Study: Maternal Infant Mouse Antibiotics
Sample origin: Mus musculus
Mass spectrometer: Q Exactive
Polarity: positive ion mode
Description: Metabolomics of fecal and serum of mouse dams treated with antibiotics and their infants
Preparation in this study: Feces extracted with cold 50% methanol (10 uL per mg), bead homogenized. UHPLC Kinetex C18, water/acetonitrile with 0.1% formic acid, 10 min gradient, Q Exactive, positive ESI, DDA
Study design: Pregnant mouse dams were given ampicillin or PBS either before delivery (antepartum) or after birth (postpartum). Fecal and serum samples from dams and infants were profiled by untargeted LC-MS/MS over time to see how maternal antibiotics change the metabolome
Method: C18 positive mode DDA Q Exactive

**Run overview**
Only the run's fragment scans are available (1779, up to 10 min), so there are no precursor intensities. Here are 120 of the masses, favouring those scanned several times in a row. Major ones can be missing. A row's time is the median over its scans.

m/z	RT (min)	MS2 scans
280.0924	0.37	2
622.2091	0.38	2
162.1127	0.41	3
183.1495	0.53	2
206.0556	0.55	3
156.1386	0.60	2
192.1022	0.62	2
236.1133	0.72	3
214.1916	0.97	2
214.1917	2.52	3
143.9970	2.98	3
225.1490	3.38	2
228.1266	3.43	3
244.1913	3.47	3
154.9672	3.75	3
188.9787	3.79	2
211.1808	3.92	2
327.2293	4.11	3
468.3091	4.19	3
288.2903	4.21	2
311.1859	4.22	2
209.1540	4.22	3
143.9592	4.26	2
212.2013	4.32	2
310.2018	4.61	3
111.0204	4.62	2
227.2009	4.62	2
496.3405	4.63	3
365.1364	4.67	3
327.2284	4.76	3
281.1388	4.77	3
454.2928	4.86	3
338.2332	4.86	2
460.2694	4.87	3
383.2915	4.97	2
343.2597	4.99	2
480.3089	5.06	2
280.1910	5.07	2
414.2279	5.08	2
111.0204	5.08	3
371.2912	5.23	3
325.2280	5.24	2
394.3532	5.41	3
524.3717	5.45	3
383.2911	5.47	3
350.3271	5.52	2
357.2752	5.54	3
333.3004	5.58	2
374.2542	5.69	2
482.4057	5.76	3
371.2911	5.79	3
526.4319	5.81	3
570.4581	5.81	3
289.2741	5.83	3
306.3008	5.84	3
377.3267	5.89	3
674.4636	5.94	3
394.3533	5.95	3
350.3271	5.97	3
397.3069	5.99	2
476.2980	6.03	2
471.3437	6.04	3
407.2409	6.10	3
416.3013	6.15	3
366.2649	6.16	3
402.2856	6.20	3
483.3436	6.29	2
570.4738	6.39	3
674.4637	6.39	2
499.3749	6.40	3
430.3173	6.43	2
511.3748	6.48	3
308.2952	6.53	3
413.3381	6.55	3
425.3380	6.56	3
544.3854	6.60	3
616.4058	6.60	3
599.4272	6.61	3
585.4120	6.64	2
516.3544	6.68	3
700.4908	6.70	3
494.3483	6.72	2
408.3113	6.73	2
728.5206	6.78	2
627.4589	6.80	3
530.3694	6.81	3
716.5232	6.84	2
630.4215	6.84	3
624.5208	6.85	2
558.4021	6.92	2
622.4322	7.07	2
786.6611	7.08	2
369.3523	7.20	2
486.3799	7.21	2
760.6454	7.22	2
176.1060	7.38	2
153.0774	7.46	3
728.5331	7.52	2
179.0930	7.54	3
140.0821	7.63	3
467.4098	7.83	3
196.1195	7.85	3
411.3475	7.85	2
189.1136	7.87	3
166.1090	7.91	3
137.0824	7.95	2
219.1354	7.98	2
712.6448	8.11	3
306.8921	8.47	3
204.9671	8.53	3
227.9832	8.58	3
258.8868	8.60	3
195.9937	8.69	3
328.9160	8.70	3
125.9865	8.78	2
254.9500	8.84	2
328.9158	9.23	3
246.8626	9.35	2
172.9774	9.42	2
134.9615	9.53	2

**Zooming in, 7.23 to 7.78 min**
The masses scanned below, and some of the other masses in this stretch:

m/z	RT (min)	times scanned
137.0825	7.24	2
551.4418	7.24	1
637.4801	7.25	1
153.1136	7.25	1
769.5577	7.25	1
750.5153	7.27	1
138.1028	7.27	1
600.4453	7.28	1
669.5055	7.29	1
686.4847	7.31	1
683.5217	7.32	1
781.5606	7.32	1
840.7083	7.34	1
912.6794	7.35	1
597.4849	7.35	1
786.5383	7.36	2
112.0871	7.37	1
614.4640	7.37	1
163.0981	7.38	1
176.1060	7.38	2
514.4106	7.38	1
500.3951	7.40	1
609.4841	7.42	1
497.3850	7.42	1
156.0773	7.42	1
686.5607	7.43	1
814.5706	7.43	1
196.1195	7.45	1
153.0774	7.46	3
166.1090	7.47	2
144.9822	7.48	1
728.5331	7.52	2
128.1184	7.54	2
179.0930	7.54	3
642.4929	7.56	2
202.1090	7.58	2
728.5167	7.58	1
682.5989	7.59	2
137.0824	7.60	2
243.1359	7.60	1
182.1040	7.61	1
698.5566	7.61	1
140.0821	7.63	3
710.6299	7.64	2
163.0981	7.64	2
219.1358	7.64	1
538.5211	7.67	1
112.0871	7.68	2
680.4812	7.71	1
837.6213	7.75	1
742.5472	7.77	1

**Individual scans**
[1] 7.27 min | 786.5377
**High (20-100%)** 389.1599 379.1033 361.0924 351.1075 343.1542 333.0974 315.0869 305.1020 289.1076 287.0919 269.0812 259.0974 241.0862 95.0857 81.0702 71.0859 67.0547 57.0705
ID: Fragments with one fitting formula: 95.0857 C7H11+, 81.0702 C6H9+, 71.0859 C5H11+, 67.0547 C5H7+, 57.0705 C4H9+. No confident formula. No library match.

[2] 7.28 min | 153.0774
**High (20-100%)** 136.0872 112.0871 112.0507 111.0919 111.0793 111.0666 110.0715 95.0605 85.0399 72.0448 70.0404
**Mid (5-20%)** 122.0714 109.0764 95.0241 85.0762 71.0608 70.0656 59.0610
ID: Tentative composition C6H9N4O+.
Peak formulas, by exact mass:
- 112.0507 = C4H6N3O+ loss of C2H3N
- 111.0666 = C4H7N4+ loss of C2H2O
- 110.0715 = C5H8N3+ loss of HNCO
- 95.0605 = C5H7N2+ loss of CH2N2O
- 95.0241 = C4H3N2O+ loss of C2H6N2
- 85.0762 = C4H9N2+ loss of C2N2O
- 85.0399 = C3H5N2O+ loss of C3H4N2
- 72.0448 = C3H6NO+ loss of C3H3N3
- 71.0608 = C3H7N2+ loss of C3H2N2O
- 70.0656 = C4H8N+ loss of C2HN3O
- 59.0610 = C2H7N2+ loss of C4H2N2O

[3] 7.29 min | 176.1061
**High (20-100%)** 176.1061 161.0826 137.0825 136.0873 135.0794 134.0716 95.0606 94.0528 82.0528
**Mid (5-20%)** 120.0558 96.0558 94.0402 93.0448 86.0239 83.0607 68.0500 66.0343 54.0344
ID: Fragments with one fitting formula: 161.0826 C8H9N4+, 137.0825 C6H9N4+, 136.0873 C7H10N3+, 134.0716 C7H8N3+, 120.0558 C6H6N3+, 68.0500 C4H6N+, 66.0343 C4H4N+, 54.0344 C3H4N+. No confident formula. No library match.

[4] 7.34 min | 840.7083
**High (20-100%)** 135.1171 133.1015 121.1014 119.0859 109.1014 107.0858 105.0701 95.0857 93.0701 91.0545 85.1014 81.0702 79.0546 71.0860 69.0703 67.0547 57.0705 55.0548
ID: Composition C53H94NO6+; not identified further. Class: Glycerolipids.
Peak formulas, by exact mass:
- 135.1171 = C10H15+
- 133.1015 = C10H13+
- 121.1014 = C9H13+
- 119.0859 = C9H11+
- 109.1014 = C8H13+
- 107.0858 = C8H11+
- 105.0701 = C8H9+
- 95.0857 = C7H11+
- 93.0701 = C7H9+
- 91.0545 = C7H7+
- 85.1014 = C6H13+
- 81.0702 = C6H9+
- 79.0546 = C6H7+
- 71.0860 = C5H11+
- 69.0703 = C5H9+
- 67.0547 = C5H7+
- 57.0705 = C4H9+
- 55.0548 = C4H7+

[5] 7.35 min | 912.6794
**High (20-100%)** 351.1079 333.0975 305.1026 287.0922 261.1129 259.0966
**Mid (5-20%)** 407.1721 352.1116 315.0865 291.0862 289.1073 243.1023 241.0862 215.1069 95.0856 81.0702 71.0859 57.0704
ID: Fragments with one fitting formula: 95.0856 C7H11+, 81.0702 C6H9+, 71.0859 C5H11+, 57.0704 C4H9+. No confident formula. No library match.

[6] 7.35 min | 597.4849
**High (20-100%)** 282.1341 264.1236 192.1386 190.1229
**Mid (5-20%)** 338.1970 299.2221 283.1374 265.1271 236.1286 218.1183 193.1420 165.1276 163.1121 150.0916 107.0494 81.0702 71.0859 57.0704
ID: Tentative composition C37H66NaO4+. This ion alone may not settle the call. Much of the strong signal is not assigned to this ion.

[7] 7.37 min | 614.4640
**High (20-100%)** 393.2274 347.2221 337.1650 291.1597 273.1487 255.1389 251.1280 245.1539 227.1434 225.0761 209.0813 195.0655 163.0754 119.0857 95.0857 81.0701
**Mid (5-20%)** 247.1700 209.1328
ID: Fragments with one fitting formula: 119.0857 C9H11+, 95.0857 C7H11+, 81.0701 C6H9+. No confident formula. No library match.

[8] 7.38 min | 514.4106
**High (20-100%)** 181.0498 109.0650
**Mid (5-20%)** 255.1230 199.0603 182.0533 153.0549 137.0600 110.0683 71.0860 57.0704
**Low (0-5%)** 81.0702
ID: Tentative composition C29H56NO6+. This ion alone may not settle the call.
Peak formulas, by exact mass:
- 255.1230 = C13H19O5+
- 199.0603 = C9H11O5+
- 181.0498 = C9H9O4+
- 153.0549 = C8H9O3+
- 137.0600 = C8H9O2+
- 109.0650 = C7H9O+
- 81.0702 = C6H9+
- 71.0860 = C5H11+
- 57.0704 = C4H9+

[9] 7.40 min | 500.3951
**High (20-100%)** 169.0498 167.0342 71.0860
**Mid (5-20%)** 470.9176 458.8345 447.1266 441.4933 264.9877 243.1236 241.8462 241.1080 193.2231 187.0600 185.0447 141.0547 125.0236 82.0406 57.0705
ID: Tentative composition C28H54NO6+. This scan alone may not settle the call.
Peak formulas, by exact mass:
- 243.1236 = C12H19O5+
- 241.1080 = C12H17O5+
- 187.0600 = C8H11O5+
- 185.0447 = C8H9O5+
- 169.0498 = C8H9O4+
- 167.0342 = C8H7O4+
- 141.0547 = C7H9O3+
- 125.0236 = C6H5O3+
- 71.0860 = C5H11+
- 57.0705 = C4H9+

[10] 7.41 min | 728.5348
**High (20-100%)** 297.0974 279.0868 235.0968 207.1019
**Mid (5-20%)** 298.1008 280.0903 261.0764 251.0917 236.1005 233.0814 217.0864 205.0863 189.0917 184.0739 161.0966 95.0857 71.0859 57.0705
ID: Fragments with one fitting formula: 95.0857 C7H11+, 71.0859 C5H11+, 57.0705 C4H9+. No confident formula. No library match.

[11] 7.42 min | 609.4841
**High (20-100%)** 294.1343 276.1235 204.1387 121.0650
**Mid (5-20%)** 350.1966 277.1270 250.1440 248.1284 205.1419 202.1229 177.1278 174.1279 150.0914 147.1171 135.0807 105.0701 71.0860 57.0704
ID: Fragments with one fitting formula: 174.1279 C12H16N+, 150.0914 C9H12NO+, 147.1171 C11H15+, 135.0807 C9H11O+, 121.0650 C8H9O+, 105.0701 C8H9+, 71.0860 C5H11+, 57.0704 C4H9+. No confident formula. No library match.

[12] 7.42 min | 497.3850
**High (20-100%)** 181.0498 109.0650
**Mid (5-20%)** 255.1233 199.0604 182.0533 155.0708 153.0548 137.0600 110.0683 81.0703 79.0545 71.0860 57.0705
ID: Tentative composition C29H53O6+.
Peak formulas, by exact mass:
- 255.1233 = C13H19O5+
- 199.0604 = C9H11O5+
- 181.0498 = C9H9O4+
- 155.0708 = C8H11O3+
- 153.0548 = C8H9O3+
- 137.0600 = C8H9O2+
- 109.0650 = C7H9O+
- 81.0703 = C6H9+
- 79.0545 = C6H7+
- 71.0860 = C5H11+
- 57.0705 = C4H9+
Candidates for C29H52O6 [M+H]+, with the chance of each:
- 2,3-bis(decoxycarbonyl)cyclohexane-1-carboxylic acid, CCCCCCCCCCOC(=O)C1CCCC(C(=O)O)C1C(=O)OCCCCCCCCCC: 4%
- CC(C)CCCCCCCOC(=O)C1CCCC(C(=O)O)C1C(=O)OCCCCCCCC(C)C: 4%
- 2,6-bis(decoxycarbonyl)cyclohexane-1-carboxylic acid, CCCCCCCCCCOC(=O)C1CCCC(C(=O)OCCCCCCCCCC)C1C(=O)O: 4%
- CC(C)CCCCCCCOC(=O)C1CCC(C(=O)O)CC1C(=O)OCCCCCCCC(C)C: 4%
- none of these: 84%

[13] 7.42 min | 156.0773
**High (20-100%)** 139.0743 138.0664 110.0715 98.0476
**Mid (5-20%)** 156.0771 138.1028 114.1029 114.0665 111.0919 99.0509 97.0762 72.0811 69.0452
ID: Likely formula C6H9N3O2 ([M+H]+, ion C6H10N3O2+).
Peak formulas, by exact mass:
- 156.0771 = precursor
- 139.0743 = C6H9N3O+•
- 138.0664 = C6H8N3O+ loss of H2O
- 114.0665 = C4H8N3O+ loss of C2H2O
- 110.0715 = C5H8N3+ loss of CH2O2
- 97.0762 = C5H9N2+ loss of CHNO2
- 72.0811 = C4H10N+ loss of C2N2O2
- 69.0452 = C3H5N2+ loss of C3H5NO2

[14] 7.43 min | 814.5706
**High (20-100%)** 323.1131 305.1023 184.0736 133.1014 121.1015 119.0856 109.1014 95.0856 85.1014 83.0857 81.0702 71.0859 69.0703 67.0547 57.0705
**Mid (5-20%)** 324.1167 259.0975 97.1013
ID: Fragments with one fitting formula: 133.1014 C10H13+, 121.1015 C9H13+, 119.0856 C9H11+, 109.1014 C8H13+, 97.1013 C7H13+, 95.0856 C7H11+, 85.1014 C6H13+, 83.0857 C6H11+, 81.0702 C6H9+, 71.0859 C5H11+, 69.0703 C5H9+, 67.0547 C5H7+, 57.0705 C4H9+. No confident formula. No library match.

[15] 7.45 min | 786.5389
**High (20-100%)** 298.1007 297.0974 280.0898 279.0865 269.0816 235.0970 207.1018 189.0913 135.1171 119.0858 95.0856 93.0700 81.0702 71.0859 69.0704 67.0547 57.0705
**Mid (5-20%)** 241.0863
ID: Fragments with one fitting formula: 135.1171 C10H15+, 119.0858 C9H11+, 95.0856 C7H11+, 93.0700 C7H9+, 81.0702 C6H9+, 71.0859 C5H11+, 69.0704 C5H9+, 67.0547 C5H7+, 57.0705 C4H9+. No confident formula. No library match.

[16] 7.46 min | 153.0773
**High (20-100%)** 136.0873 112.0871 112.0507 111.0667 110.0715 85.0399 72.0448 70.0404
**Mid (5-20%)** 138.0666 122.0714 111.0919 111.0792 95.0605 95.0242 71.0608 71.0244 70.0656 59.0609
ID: Tentative composition C6H9N4O+.
Peak formulas, by exact mass:
- 112.0507 = C4H6N3O+ loss of C2H3N
- 111.0667 = C4H7N4+ loss of C2H2O
- 110.0715 = C5H8N3+ loss of HNCO
- 95.0605 = C5H7N2+ loss of CH2N2O
- 95.0242 = C4H3N2O+ loss of C2H6N2
- 85.0399 = C3H5N2O+ loss of C3H4N2
- 72.0448 = C3H6NO+ loss of C3H3N3
- 71.0608 = C3H7N2+ loss of C3H2N2O
- 71.0244 = C2H3N2O+ loss of C4H6N2
- 70.0656 = C4H8N+ loss of C2HN3O
- 59.0609 = C2H7N2+ loss of C4H2N2O

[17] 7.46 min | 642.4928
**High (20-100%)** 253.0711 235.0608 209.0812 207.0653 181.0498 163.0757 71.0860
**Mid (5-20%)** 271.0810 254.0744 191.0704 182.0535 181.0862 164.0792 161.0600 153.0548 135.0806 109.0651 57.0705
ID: Fragments with one fitting formula: 153.0548 C8H9O3+, 135.0806 C9H11O+, 109.0651 C7H9O+, 71.0860 C5H11+, 57.0705 C4H9+. No confident formula. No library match.

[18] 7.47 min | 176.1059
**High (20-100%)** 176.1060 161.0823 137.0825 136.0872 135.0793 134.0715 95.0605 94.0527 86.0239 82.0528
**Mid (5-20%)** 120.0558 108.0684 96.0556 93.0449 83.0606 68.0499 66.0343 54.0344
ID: Fragments with one fitting formula: 161.0823 C8H9N4+, 137.0825 C6H9N4+, 136.0872 C7H10N3+, 134.0715 C7H8N3+, 120.0558 C6H6N3+, 68.0499 C4H6N+, 66.0343 C4H4N+, 54.0344 C3H4N+. No confident formula. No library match.

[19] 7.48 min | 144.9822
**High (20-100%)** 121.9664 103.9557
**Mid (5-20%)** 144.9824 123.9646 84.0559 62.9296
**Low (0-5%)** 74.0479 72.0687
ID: Likely inorganic or metal-containing ion.

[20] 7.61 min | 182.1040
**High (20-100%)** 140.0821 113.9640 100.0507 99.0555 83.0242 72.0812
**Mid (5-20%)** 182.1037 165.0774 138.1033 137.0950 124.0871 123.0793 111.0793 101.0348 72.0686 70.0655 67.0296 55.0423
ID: Likely formula C7H11N5O ([M+H]+, ion C7H12N5O+).
Peak formulas, by exact mass:
- 182.1037 = precursor
- 165.0774 = C7H9N4O+ loss of NH3
- 140.0821 = C6H10N3O+ loss of CH2N2
- 124.0871 = C6H10N3+ loss of CH2N2O
- 123.0793 = C6H9N3+•
- 100.0507 = C3H6N3O+ loss of C4H6N2
- 99.0555 = C4H7N2O+ loss of C3H5N3
- 83.0242 = C3H3N2O+ loss of C4H9N3
- 72.0812 = C4H10N+ loss of C3H2N4O
- 70.0655 = C4H8N+ loss of C3H4N4O
- 67.0296 = C3H3N2+ loss of C4H9N3O

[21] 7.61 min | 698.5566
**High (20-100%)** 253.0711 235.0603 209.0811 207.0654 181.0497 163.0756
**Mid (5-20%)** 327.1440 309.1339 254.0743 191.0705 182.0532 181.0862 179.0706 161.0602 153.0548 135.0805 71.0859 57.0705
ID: Fragments with one fitting formula: 153.0548 C8H9O3+, 135.0805 C9H11O+, 71.0859 C5H11+, 57.0705 C4H9+. No confident formula. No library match.

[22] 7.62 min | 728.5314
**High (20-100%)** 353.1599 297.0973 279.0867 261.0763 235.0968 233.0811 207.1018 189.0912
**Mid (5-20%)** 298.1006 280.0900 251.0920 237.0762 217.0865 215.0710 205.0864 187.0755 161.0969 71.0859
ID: Fragments with one fitting formula: 71.0859 C5H11+. No confident formula. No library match.

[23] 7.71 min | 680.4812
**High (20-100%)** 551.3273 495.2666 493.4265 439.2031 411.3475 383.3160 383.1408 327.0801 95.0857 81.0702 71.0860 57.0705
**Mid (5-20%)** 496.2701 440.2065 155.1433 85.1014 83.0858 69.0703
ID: Tentatively Tris(2,4-di-tert-butylphenyl)phosphate, CC(C)(C)c1ccc(OP(=O)(Oc2ccc(C(C)(C)C)cc2C(C)(C)C)Oc2ccc(C(C)(C)C)cc2C(C)(C)C)c(C(C)(C)C)c1 (C42H63O4P, [M+NH4]+). Class: Organic phosphoric acids and derivatives.
Peak formulas, by exact mass:
- 551.3273 = C34H48O4P+ loss of C8H19N
- 495.2666 = C30H40O4P+ loss of C12H27N
- 439.2031 = C26H32O4P+
- 383.1408 = C22H24O4P+
- 155.1433 = C10H19O+
- 95.0857 = C7H11+
- 85.1014 = C6H13+
- 83.0858 = C6H11+
- 81.0702 = C6H9+
- 71.0860 = C5H11+
- 69.0703 = C5H9+
- 57.0705 = C4H9+
Candidates for C42H63O4P [M+NH4]+, with the chance of each:
- Tris(2,4-di-tert-butylphenyl)phosphate, CC(C)(C)c1ccc(OP(=O)(Oc2ccc(C(C)(C)C)cc2C(C)(C)C)Oc2ccc(C(C)(C)C)cc2C(C)(C)C)c(C(C)(C)C)c1: 58%
- tris(3,5-ditert-butylphenyl) phosphate, CC(C)(C)c1cc(OP(=O)(Oc2cc(C(C)(C)C)cc(C(C)(C)C)c2)Oc2cc(C(C)(C)C)cc(C(C)(C)C)c2)cc(C(C)(C)C)c1: 6%
- none of these: 36%

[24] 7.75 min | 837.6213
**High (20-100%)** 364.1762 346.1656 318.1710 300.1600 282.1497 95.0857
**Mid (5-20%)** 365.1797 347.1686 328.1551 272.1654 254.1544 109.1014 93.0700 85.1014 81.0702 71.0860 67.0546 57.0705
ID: Fragments with one fitting formula: 109.1014 C8H13+, 95.0857 C7H11+, 93.0700 C7H9+, 85.1014 C6H13+, 81.0702 C6H9+, 71.0860 C5H11+, 67.0546 C5H7+, 57.0705 C4H9+. No confident formula. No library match.

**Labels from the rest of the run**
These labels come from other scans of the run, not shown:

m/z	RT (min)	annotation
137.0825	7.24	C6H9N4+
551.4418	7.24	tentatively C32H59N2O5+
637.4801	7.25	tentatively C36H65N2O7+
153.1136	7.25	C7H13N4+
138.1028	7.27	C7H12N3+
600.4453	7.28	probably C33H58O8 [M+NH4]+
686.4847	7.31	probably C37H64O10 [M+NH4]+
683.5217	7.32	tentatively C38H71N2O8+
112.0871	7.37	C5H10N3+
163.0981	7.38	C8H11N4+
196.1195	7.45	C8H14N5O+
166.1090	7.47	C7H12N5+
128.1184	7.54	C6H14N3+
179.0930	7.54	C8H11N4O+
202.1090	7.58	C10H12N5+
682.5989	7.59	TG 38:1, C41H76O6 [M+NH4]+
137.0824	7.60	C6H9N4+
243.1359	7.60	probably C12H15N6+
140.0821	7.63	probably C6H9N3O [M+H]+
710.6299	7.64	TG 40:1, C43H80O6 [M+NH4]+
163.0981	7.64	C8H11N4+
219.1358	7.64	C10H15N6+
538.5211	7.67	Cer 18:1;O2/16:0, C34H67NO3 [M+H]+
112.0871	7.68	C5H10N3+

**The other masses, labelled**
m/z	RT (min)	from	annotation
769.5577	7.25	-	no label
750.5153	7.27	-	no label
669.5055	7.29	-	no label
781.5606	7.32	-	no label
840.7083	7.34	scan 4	C53H94NO6+
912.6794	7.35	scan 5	no label
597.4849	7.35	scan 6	tentatively C37H66NaO4+ (the spectrum may be mixed)
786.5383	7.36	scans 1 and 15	no label
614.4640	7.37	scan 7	no label
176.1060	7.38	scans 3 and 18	no label
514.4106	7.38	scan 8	tentatively C29H56NO6+
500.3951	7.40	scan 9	tentatively C28H54NO6+
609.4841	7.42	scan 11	no label
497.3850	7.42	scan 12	tentatively C29H53O6+
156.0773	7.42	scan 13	probably C6H9N3O2 [M+H]+
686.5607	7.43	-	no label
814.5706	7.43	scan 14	no label
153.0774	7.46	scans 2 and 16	tentatively C6H9N4O+
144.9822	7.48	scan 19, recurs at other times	probably an inorganic or metal-containing ion (perhaps background, or a peak's tail)
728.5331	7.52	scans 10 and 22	no label
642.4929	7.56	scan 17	no label
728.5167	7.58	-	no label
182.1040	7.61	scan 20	probably C7H11N5O [M+H]+
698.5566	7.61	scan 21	no label
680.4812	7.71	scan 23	tentatively Tris(2,4-di-tert-butylphenyl)phosphate, C42H63O4P [M+NH4]+, usually a lab contaminant
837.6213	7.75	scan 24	no label
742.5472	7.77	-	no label